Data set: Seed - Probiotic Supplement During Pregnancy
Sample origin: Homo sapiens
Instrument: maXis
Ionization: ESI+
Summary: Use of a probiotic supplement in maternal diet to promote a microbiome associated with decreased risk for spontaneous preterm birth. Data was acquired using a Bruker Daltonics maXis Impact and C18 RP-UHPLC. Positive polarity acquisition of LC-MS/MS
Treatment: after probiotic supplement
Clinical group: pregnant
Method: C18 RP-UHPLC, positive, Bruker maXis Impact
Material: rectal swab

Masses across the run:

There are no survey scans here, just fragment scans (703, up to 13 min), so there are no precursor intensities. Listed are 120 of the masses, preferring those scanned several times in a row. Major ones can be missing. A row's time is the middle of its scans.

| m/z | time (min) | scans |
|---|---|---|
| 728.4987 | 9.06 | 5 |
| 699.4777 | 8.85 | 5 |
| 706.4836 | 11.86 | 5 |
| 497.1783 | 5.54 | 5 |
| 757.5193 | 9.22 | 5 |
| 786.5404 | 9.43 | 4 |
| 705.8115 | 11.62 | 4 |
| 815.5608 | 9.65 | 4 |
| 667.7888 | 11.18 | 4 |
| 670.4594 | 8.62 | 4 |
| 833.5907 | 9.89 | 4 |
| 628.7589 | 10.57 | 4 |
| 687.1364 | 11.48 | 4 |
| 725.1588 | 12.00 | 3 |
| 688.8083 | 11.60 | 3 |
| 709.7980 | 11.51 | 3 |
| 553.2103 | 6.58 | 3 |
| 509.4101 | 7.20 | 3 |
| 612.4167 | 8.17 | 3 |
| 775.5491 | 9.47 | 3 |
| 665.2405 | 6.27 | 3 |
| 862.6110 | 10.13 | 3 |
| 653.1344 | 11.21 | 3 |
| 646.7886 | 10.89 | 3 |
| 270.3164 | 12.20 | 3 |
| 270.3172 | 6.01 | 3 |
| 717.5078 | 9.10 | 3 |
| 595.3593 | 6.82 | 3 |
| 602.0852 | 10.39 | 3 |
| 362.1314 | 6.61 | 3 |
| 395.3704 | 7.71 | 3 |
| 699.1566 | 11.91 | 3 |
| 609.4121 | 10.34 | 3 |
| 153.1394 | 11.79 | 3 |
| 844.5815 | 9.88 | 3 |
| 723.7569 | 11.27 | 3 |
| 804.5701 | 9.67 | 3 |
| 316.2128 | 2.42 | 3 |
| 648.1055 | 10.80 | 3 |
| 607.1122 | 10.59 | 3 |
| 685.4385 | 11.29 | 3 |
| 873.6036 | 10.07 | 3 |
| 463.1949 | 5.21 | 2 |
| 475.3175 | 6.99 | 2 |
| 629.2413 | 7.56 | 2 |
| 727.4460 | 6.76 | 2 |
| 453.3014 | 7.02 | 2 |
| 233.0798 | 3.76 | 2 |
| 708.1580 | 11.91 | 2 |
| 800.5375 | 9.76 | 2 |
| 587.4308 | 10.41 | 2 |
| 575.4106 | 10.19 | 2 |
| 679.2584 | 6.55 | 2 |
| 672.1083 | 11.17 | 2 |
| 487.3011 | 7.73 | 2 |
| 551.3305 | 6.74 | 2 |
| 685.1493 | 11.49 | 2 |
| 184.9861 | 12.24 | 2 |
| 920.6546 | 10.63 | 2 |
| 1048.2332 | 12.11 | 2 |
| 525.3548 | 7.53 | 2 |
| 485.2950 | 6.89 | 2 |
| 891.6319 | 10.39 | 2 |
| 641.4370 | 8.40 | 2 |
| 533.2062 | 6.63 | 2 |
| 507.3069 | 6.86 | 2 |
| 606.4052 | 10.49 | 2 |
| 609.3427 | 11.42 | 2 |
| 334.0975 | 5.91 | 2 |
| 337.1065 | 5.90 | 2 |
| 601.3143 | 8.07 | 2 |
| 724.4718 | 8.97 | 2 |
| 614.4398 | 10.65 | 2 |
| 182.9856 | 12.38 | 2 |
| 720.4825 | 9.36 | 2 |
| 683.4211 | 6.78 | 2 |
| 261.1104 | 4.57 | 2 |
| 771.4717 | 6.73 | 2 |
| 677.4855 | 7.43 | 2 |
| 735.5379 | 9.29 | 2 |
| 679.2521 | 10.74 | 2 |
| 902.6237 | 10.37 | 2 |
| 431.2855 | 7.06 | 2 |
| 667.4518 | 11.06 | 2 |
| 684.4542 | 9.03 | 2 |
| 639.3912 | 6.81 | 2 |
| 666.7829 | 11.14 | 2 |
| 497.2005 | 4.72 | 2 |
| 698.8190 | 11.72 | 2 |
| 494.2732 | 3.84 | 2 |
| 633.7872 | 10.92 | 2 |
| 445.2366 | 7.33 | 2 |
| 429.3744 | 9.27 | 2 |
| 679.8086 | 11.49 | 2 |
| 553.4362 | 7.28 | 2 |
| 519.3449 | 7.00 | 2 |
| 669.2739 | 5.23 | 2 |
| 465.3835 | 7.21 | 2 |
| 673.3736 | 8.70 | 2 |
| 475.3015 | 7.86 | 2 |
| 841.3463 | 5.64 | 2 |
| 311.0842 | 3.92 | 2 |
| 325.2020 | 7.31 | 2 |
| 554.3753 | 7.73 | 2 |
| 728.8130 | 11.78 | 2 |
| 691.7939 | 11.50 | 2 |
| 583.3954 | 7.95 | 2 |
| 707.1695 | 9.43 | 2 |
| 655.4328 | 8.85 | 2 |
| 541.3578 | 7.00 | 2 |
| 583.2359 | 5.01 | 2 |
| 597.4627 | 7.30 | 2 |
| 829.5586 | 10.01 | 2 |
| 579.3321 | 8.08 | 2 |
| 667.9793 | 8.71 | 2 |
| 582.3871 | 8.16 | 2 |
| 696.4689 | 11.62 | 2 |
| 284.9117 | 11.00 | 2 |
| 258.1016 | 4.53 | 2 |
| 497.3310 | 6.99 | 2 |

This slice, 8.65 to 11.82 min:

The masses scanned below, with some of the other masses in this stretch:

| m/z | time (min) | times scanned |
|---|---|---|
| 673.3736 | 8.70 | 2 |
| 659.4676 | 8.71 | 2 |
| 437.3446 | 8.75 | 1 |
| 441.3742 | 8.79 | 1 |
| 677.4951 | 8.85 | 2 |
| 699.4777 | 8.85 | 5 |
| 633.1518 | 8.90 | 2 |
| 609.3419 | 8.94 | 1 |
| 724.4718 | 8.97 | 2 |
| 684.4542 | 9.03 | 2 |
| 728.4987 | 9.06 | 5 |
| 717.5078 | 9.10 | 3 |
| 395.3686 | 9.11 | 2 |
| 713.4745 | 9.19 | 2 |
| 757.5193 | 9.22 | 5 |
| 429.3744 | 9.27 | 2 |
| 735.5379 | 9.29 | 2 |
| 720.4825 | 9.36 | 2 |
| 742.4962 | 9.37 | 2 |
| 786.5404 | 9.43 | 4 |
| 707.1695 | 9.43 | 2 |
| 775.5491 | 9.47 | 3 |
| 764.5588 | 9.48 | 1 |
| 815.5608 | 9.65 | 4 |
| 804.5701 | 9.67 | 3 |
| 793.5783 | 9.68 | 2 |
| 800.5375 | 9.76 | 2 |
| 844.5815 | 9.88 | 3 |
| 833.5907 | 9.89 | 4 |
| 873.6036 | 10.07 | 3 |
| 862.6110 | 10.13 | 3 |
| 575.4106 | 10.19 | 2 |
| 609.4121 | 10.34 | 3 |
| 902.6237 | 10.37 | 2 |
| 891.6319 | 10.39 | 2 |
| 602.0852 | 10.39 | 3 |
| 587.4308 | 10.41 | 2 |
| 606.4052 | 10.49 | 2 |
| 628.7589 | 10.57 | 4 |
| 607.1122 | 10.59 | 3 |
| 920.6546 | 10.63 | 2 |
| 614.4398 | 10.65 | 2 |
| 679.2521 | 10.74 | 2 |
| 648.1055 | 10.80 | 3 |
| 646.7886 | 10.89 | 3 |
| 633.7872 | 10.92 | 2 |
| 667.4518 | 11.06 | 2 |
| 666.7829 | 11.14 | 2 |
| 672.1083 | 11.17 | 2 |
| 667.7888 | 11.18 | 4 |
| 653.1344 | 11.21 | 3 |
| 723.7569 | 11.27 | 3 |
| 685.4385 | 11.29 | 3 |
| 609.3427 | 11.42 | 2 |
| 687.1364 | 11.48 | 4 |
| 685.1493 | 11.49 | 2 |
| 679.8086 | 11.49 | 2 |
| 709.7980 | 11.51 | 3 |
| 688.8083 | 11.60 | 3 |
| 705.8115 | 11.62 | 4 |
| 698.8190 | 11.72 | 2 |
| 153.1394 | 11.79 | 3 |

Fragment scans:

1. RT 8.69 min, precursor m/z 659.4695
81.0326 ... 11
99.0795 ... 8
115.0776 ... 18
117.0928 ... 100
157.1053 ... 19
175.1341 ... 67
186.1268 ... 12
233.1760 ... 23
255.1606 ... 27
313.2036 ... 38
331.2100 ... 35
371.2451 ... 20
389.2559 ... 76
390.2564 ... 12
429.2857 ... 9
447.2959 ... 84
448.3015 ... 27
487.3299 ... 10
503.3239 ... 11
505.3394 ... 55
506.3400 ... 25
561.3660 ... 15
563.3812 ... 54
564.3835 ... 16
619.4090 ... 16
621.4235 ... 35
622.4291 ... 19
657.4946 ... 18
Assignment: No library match. Formula: undetermined. Fragments with one fitting formula: 117.0928 C6H13O2+.

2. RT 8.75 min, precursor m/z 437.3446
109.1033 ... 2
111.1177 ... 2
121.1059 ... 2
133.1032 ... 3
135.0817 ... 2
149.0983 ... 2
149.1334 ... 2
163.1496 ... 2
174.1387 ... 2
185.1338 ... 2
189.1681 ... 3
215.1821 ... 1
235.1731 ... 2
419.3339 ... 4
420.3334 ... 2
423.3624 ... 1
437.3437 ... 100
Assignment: The ion is C30H45O2+. A better scan would help confirm this.
Structure candidates for C30H44O2 [M+H]+, most likely first: CC1(C)CCC2(C)CCC3(C)C(=CC(=O)C4C5(C)C=CC(=O)C(C)(C)C5CCC43C)C2C1 (in silico): 0.08; CC1CCC2(C)CCC3(C)C(=CC(=O)C4C5(C)C=CC(=O)C(C)(C)C5CCC43C)C2C1C (in silico): 0.06; not listed: 0.86
Assigned peaks: m/z 437.3437 precursor; m/z 419.3339 C30H43O+ (loss of H2O); m/z 215.1821 C16H23+; m/z 185.1338 C14H17+; m/z 163.1496 C12H19+; m/z 149.1334 C11H17+; m/z 135.0817 C9H11O+; m/z 133.1032 C10H13+; m/z 111.1177 C8H15+; m/z 109.1033 C8H13+

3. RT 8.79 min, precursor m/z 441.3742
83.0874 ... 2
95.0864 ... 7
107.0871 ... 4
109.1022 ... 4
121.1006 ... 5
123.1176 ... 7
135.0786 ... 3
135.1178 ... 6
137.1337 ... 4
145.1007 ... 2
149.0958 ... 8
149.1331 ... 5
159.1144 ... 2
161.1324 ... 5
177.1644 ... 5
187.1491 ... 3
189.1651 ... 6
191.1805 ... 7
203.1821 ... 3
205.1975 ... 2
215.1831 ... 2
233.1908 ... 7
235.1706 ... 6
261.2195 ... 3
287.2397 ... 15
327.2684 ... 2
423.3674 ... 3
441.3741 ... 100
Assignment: [M+H]+ of C30H48O2. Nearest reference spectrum 11-oxo-alpha-amyrin, CC1CCC2(C)CCC3(C)C(=CC(=O)C4C5(C)CCC(O)C(C)(C)C5CCC43C)C2C1C; the fit is partial, so an isomer is as likely. (Lipids and lipid-like molecules / Prenol lipids).
Assigned peaks: m/z 441.3741 precursor; m/z 423.3674 C30H47O+ (loss of H2O); m/z 287.2397 C20H31O+; m/z 235.1706 C15H23O2+; m/z 233.1908 C16H25O+; m/z 191.1805 C14H23+; m/z 189.1651 C14H21+; m/z 187.1491 C14H19+; m/z 177.1644 C13H21+; m/z 161.1324 C12H17+; m/z 149.1331 C11H17+; m/z 149.0958 C10H13O+; m/z 137.1337 C10H17+; m/z 135.1178 C10H15+; m/z 123.1176 C9H15+; m/z 121.1006 C9H13+; m/z 109.1022 C8H13+; m/z 107.0871 C8H11+; m/z 95.0864 C7H11+; m/z 83.0874 C6H11+

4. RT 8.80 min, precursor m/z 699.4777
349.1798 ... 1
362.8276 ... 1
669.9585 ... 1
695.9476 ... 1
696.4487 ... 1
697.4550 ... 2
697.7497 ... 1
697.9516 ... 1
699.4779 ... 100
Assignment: Tentative composition C40H68NaO8+. A better scan would help confirm this.

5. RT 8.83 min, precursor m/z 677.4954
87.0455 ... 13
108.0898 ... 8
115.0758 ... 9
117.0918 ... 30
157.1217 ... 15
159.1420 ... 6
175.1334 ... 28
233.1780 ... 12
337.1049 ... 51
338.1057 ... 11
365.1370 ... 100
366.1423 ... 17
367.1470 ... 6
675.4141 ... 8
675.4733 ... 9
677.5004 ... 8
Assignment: Tentative composition C40H69O8+. This ion alone may not settle the call.

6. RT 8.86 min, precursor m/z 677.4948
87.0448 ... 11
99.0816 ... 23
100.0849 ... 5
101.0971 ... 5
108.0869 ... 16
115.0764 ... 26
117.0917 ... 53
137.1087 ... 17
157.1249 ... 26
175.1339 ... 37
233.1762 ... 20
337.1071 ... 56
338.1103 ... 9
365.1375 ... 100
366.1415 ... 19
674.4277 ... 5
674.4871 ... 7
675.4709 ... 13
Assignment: Tentative composition C40H69O8+. This ion alone may not settle the call.

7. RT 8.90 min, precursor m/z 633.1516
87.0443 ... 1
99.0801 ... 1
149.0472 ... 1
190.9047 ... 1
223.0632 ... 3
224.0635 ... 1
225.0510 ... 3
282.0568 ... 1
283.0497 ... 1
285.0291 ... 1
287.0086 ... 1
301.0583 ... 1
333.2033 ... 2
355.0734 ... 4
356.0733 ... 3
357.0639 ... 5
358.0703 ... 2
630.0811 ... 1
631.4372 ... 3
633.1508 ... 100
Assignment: Likely siloxane background ion. A better scan would help confirm this.

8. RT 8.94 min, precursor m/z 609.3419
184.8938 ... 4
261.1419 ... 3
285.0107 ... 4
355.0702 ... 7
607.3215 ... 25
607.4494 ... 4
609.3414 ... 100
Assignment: Likely siloxane background ion. A better scan would help confirm this.

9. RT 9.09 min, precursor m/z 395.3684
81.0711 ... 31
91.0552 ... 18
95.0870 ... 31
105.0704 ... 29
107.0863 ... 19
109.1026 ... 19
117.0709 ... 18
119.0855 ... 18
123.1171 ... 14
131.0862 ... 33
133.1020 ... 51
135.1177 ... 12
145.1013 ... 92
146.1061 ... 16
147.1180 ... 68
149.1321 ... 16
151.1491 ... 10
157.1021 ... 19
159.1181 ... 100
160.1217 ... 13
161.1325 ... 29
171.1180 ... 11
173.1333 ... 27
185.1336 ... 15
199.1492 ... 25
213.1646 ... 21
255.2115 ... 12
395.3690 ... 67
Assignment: Tentative composition C29H47+. Likely class: Steroids and steroid derivatives.
Structure candidates, most likely first: Ikshusterol, CCC(CCC(C)C1CCC2C3C(O)C=C4CC(O)CCC4(C)C3CCC12C)C(C)C as [M+H-2H2O]+: 0.19; Stigmast-4-ene-3,6-diol, CCC(CCC(C)C1CCC2C3CC(O)C4=CC(O)CCC4(C)C3CCC12C)C(C)C as [M+H-2H2O]+: 0.04; CCC(CCC(C)C1CCC2C3C=CC4=CC=CCC4(C)C3CCC12C)C(C)C as [M+H]+: 0.04; not listed: 0.73
Assigned peaks: m/z 395.3690 precursor; m/z 255.2115 C19H27+; m/z 213.1646 C16H21+; m/z 199.1492 C15H19+; m/z 185.1336 C14H17+; m/z 173.1333 C13H17+; m/z 171.1180 C13H15+; m/z 161.1325 C12H17+; m/z 159.1181 C12H15+; m/z 157.1021 C12H13+; m/z 151.1491 C11H19+; m/z 149.1321 C11H17+; m/z 147.1180 C11H15+; m/z 145.1013 C11H13+; m/z 135.1177 C10H15+; m/z 133.1020 C10H13+; m/z 131.0862 C10H11+; m/z 123.1171 C9H15+; m/z 119.0855 C9H11+; m/z 117.0709 C9H9+; m/z 109.1026 C8H13+; m/z 107.0863 C8H11+; m/z 105.0704 C8H9+; m/z 95.0870 C7H11+; m/z 91.0552 C7H7+; m/z 81.0711 C6H9+

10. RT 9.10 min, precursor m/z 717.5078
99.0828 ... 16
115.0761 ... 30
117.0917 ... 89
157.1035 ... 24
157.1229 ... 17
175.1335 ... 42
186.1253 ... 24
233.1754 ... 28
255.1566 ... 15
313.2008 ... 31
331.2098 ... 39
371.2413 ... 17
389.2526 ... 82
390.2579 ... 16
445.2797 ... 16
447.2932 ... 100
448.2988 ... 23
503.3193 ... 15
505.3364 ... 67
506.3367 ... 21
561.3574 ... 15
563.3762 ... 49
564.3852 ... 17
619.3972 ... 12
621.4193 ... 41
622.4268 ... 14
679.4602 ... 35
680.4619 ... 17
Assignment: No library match. Candidate ion formulas, none certain: C46H69O6+ 0.25.

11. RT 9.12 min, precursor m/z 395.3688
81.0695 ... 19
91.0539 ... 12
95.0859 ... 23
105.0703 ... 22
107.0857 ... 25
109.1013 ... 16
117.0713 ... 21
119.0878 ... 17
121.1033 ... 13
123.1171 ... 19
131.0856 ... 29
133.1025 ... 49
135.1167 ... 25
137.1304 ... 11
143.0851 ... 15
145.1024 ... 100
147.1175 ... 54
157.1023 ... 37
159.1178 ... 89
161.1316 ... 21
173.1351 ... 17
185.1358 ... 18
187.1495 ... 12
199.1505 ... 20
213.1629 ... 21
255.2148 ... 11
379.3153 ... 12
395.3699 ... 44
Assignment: Likely formula C29H50O2 ([M+H-2H2O]+, ion C29H47+). Likely class: Steroids and steroid derivatives.
Assigned peaks: m/z 395.3699 precursor; m/z 213.1629 C16H21+; m/z 199.1505 C15H19+; m/z 187.1495 C14H19+; m/z 161.1316 C12H17+; m/z 159.1178 C12H15+; m/z 157.1023 C12H13+; m/z 147.1175 C11H15+; m/z 145.1024 C11H13+; m/z 143.0851 C11H11+; m/z 135.1167 C10H15+; m/z 133.1025 C10H13+; m/z 131.0856 C10H11+; m/z 123.1171 C9H15+; m/z 117.0713 C9H9+; m/z 109.1013 C8H13+; m/z 107.0857 C8H11+; m/z 105.0703 C8H9+; m/z 95.0859 C7H11+; m/z 91.0539 C7H7+; m/z 81.0695 C6H9+

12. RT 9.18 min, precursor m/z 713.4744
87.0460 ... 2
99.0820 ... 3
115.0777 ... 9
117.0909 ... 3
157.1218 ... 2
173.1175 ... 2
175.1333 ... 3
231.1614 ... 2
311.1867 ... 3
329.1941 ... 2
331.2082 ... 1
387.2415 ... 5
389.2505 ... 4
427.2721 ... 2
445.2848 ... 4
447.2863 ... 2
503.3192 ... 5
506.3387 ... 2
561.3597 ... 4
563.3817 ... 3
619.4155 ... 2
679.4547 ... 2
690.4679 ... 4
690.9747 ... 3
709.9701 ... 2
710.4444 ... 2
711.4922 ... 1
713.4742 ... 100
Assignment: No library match. Formula: undetermined. Fragments with one fitting formula: 87.0460 C4H7O2+.

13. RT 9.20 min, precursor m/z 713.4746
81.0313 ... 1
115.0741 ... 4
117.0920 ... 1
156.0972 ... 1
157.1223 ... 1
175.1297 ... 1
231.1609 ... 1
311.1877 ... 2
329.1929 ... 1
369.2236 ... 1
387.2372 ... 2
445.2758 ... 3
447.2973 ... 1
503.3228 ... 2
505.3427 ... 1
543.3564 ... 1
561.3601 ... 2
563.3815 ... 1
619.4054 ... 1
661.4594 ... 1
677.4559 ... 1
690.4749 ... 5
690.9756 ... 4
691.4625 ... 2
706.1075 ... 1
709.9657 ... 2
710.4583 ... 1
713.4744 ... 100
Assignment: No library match. Formula: undetermined. Losses from the precursor: 2 H2O to 677.4559.

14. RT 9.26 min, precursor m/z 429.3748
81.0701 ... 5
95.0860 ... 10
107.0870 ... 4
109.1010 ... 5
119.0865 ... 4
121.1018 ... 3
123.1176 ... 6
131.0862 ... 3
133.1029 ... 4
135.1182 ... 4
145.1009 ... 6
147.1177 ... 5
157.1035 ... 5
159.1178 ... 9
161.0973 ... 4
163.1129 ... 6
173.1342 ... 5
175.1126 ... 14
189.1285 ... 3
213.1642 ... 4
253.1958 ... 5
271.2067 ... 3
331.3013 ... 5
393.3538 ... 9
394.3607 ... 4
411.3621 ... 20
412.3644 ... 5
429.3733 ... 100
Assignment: Tentatively CCC(CCC(C)C1CCC2C3C(=O)C=C4CC(O)CCC4(C)C3CCC12C)C(C)C or a related isomer (C29H48O2, [M+H]+). Likely class: Steroids and steroid derivatives.
Structure candidates for C29H48O2 [M+H]+, most likely first: CCC(CCC(C)C1CCC2C3C(=O)C=C4CC(O)CCC4(C)C3CCC12C)C(C)C: 0.24; 6alpha-hydroxystigmast-4-en-3-one, CCC(CCC(C)C1CCC2C3CC(O)C4=CC(=O)CCC4(C)C3CCC12C)C(C)C: 0.10; CCC(CCC(C)C1CCC2C3C(C=O)=C4CC(O)CCC4(C)C3CCC12C)C(C)C: 0.05; not listed: 0.61
Assigned peaks: m/z 429.3733 precursor; m/z 411.3621 C29H47O+ (loss of H2O); m/z 393.3538 C29H45+ (loss of 2 H2O); m/z 331.3013 C23H39O+ (loss of C6H10O); m/z 271.2067 C19H27O+; m/z 213.1642 C16H21+; m/z 189.1285 C13H17O+; m/z 175.1126 C12H15O+; m/z 173.1342 C13H17+; m/z 163.1129 C11H15O+; m/z 161.0973 C11H13O+; m/z 159.1178 C12H15+; m/z 147.1177 C11H15+; m/z 145.1009 C11H13+; m/z 135.1182 C10H15+; m/z 133.1029 C10H13+; m/z 131.0862 C10H11+; m/z 123.1176 C9H15+; m/z 121.1018 C9H13+; m/z 119.0865 C9H11+; m/z 109.1010 C8H13+; m/z 107.0870 C8H11+; m/z 95.0860 C7H11+; m/z 81.0701 C6H9+

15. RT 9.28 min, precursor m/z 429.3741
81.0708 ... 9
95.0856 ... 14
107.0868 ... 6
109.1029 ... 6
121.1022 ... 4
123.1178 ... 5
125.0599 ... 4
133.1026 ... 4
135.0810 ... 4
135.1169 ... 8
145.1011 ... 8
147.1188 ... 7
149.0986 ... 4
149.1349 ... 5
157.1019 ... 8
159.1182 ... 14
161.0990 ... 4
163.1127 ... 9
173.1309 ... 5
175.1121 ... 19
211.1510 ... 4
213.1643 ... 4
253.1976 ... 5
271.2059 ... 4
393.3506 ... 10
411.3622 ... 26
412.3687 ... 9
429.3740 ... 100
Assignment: Tentatively CCC(CCC(C)C1CCC2C3C(=O)C=C4CC(O)CCC4(C)C3CCC12C)C(C)C or a related isomer (C29H48O2, [M+H]+). Likely class: Steroids and steroid derivatives.
Structure candidates for C29H48O2 [M+H]+, most likely first: CCC(CCC(C)C1CCC2C3C(=O)C=C4CC(O)CCC4(C)C3CCC12C)C(C)C: 0.24; 6alpha-hydroxystigmast-4-en-3-one, CCC(CCC(C)C1CCC2C3CC(O)C4=CC(=O)CCC4(C)C3CCC12C)C(C)C: 0.10; CCC(CCC(C)C1CCC2C3C(C=O)=C4CC(O)CCC4(C)C3CCC12C)C(C)C: 0.05; not listed: 0.61
Assigned peaks: m/z 429.3740 precursor; m/z 411.3622 C29H47O+ (loss of H2O); m/z 393.3506 C29H45+ (loss of 2 H2O); m/z 271.2059 C19H27O+; m/z 213.1643 C16H21+; m/z 175.1121 C12H15O+; m/z 173.1309 C13H17+; m/z 163.1127 C11H15O+; m/z 159.1182 C12H15+; m/z 157.1019 C12H13+; m/z 147.1188 C11H15+; m/z 145.1011 C11H13+; m/z 135.1169 C10H15+; m/z 135.0810 C9H11O+; m/z 133.1026 C10H13+; m/z 125.0599 C7H9O2+; m/z 123.1178 C9H15+; m/z 121.1022 C9H13+; m/z 109.1029 C8H13+; m/z 107.0868 C8H11+; m/z 95.0856 C7H11+; m/z 81.0708 C6H9+

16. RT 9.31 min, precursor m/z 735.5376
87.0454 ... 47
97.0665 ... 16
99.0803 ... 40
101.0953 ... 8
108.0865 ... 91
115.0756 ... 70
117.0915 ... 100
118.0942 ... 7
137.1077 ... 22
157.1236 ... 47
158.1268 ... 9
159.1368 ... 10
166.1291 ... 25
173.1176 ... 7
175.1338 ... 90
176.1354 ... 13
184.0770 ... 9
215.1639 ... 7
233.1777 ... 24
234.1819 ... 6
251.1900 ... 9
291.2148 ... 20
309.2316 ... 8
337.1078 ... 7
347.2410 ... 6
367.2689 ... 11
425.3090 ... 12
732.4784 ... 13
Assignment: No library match. Formula: undetermined. Fragments with one fitting formula: 97.0665 C6H9O+, 87.0454 C4H7O2+.

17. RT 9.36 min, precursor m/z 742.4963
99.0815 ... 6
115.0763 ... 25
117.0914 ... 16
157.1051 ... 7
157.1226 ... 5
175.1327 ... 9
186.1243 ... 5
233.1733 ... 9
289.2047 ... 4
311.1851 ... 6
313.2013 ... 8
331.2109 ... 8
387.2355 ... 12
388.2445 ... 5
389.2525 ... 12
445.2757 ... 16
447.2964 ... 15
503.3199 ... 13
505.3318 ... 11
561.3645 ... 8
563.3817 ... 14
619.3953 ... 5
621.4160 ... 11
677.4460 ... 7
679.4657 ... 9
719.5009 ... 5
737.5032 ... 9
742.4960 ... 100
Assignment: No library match. Candidate ion formulas, none certain: C40H72NO9S+ 0.11.

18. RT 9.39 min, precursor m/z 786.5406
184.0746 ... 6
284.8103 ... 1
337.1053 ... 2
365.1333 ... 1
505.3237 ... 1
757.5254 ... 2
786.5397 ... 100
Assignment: Tentative composition C44H78NNaO7P+. This ion alone may not settle the call.

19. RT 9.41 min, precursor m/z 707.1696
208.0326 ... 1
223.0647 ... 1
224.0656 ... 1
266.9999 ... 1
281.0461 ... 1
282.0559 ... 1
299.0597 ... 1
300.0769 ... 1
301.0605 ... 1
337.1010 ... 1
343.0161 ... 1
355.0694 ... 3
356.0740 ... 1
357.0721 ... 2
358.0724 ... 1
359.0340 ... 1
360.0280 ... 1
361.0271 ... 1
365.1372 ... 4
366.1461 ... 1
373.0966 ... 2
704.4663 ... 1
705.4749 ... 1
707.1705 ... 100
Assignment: Likely siloxane background ion. A better scan would help confirm this.

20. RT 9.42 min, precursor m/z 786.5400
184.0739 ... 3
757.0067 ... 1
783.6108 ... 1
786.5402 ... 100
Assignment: Tentative composition C44H78NNaO7P+. This ion alone may not settle the call.

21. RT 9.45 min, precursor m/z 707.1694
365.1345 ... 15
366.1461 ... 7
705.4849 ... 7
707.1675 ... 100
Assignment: Likely siloxane background ion. A better scan would help confirm this.

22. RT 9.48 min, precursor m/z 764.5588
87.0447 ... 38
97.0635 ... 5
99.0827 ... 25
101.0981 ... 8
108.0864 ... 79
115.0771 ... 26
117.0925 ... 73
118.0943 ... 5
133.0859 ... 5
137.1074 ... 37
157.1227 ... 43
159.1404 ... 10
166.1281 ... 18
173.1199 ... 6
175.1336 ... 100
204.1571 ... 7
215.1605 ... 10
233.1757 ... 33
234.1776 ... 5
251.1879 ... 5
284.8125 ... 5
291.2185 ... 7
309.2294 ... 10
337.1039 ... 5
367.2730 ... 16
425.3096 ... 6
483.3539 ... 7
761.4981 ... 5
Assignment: Likely formula C44H78NO7P ([M+H]+, ion C44H79NO7P+). A better scan would help confirm this.
Assigned peaks: m/z 425.3096 C28H41O3+; m/z 233.1757 C12H25O4+; m/z 175.1336 C9H19O3+; m/z 157.1227 C9H17O2+; m/z 117.0925 C6H13O2+; m/z 115.0771 C6H11O2+; m/z 101.0981 C6H13O+; m/z 97.0635 C6H9O+; m/z 87.0447 C4H7O2+

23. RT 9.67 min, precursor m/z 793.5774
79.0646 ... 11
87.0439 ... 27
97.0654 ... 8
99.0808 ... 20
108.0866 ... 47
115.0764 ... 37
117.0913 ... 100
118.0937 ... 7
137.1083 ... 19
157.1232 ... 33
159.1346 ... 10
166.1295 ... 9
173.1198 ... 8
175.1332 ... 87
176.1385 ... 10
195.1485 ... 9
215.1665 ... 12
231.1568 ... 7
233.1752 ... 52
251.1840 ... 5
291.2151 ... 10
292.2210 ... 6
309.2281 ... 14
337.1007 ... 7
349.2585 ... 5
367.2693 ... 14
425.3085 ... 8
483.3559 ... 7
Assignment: Tentative composition C44H83NaO8P+. This ion alone may not settle the call.
Assigned peaks: m/z 291.2151 C15H31O5+; m/z 251.1840 C12H27O5+; m/z 233.1752 C12H25O4+; m/z 231.1568 C12H23O4+; m/z 215.1665 C12H23O3+; m/z 175.1332 C9H19O3+; m/z 157.1232 C9H17O2+; m/z 117.0913 C6H13O2+; m/z 115.0764 C6H11O2+; m/z 99.0808 C6H11O+; m/z 97.0654 C6H9O+; m/z 87.0439 C4H7O2+

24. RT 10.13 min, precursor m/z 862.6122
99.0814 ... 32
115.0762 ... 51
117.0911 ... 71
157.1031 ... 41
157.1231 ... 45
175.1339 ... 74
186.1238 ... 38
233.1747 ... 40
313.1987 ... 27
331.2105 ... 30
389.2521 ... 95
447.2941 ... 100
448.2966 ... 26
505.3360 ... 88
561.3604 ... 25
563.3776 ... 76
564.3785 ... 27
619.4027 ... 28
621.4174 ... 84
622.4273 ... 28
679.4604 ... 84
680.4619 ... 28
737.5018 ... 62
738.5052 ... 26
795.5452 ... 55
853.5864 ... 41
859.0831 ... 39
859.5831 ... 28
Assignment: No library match. Formula: undetermined.

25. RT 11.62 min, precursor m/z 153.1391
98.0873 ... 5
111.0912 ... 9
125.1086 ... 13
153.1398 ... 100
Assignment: The ion is C9H17N2+. Likely class: Azepanes.
Assigned peaks: m/z 153.1398 precursor; m/z 125.1086 C7H13N2+ (loss of C2H4); m/z 111.0912 C6H11N2+ (loss of C3H6)

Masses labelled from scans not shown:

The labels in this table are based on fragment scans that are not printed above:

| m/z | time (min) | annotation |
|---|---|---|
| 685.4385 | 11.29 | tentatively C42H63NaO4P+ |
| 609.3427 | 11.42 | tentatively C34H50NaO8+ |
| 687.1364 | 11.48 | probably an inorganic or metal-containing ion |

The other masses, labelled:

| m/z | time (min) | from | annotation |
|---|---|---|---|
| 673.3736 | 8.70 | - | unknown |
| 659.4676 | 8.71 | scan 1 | unknown |
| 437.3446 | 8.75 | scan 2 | probably C30H45O2+ |
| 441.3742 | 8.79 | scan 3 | tentatively 11-oxo-alpha-amyrin or an isomer, C30H48O2 [M+H]+ |
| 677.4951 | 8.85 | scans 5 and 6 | tentatively C40H69O8+ |
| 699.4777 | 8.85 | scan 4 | tentatively C40H68NaO8+ |
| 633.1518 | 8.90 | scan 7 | probably a siloxane background ion |
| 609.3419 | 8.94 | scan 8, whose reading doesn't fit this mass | unknown |
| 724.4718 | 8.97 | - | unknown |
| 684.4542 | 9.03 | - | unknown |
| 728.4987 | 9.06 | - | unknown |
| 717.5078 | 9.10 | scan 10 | unknown |
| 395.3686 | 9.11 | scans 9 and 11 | probably C29H50O2 [M+H-2H2O]+ |
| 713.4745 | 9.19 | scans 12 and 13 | unknown |
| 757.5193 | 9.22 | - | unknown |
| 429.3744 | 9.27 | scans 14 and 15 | tentatively CCC(CCC(C)C1CCC2C3C(=O)C=C4CC(O)CCC4(C)C3CCC12C)C(C)C or an isomer, C29H48O2 [M+H]+ |
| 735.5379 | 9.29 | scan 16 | unknown |
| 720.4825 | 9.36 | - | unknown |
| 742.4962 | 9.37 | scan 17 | unknown |
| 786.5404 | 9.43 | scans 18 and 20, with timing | probably [M+Na]+ of the molecule that gives 764.5588 (C44H78NO7P) |
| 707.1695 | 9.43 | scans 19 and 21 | probably a siloxane background ion |
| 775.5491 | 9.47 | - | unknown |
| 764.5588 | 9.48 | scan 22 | probably C44H78NO7P [M+H]+ |
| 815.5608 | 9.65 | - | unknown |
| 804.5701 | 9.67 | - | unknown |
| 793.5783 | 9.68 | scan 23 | tentatively C44H83NaO8P+ |
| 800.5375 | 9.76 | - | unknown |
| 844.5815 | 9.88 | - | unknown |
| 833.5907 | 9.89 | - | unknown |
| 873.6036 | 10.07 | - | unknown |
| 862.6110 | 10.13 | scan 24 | unknown |
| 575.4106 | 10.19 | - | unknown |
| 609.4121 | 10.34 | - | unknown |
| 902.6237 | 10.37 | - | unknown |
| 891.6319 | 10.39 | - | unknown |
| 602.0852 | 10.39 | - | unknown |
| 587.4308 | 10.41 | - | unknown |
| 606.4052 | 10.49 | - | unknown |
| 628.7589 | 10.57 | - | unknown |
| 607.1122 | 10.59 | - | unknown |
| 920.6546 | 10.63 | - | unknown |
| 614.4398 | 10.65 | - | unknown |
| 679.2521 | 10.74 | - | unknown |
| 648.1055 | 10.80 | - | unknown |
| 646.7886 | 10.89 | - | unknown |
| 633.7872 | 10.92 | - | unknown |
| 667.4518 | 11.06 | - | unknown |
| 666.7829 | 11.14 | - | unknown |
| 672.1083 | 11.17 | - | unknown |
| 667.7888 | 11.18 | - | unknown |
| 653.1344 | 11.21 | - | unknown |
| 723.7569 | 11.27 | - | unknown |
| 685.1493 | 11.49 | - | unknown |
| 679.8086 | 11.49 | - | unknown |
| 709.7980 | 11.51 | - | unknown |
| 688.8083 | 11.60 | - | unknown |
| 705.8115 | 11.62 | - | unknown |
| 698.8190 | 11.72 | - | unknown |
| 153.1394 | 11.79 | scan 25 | C9H17N2+ |

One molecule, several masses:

- At 9.48 min, 2 masses probably come from one molecule, C44H78NO7P: 764.5588 [M+H]+ and 786.5404 [M+Na]+.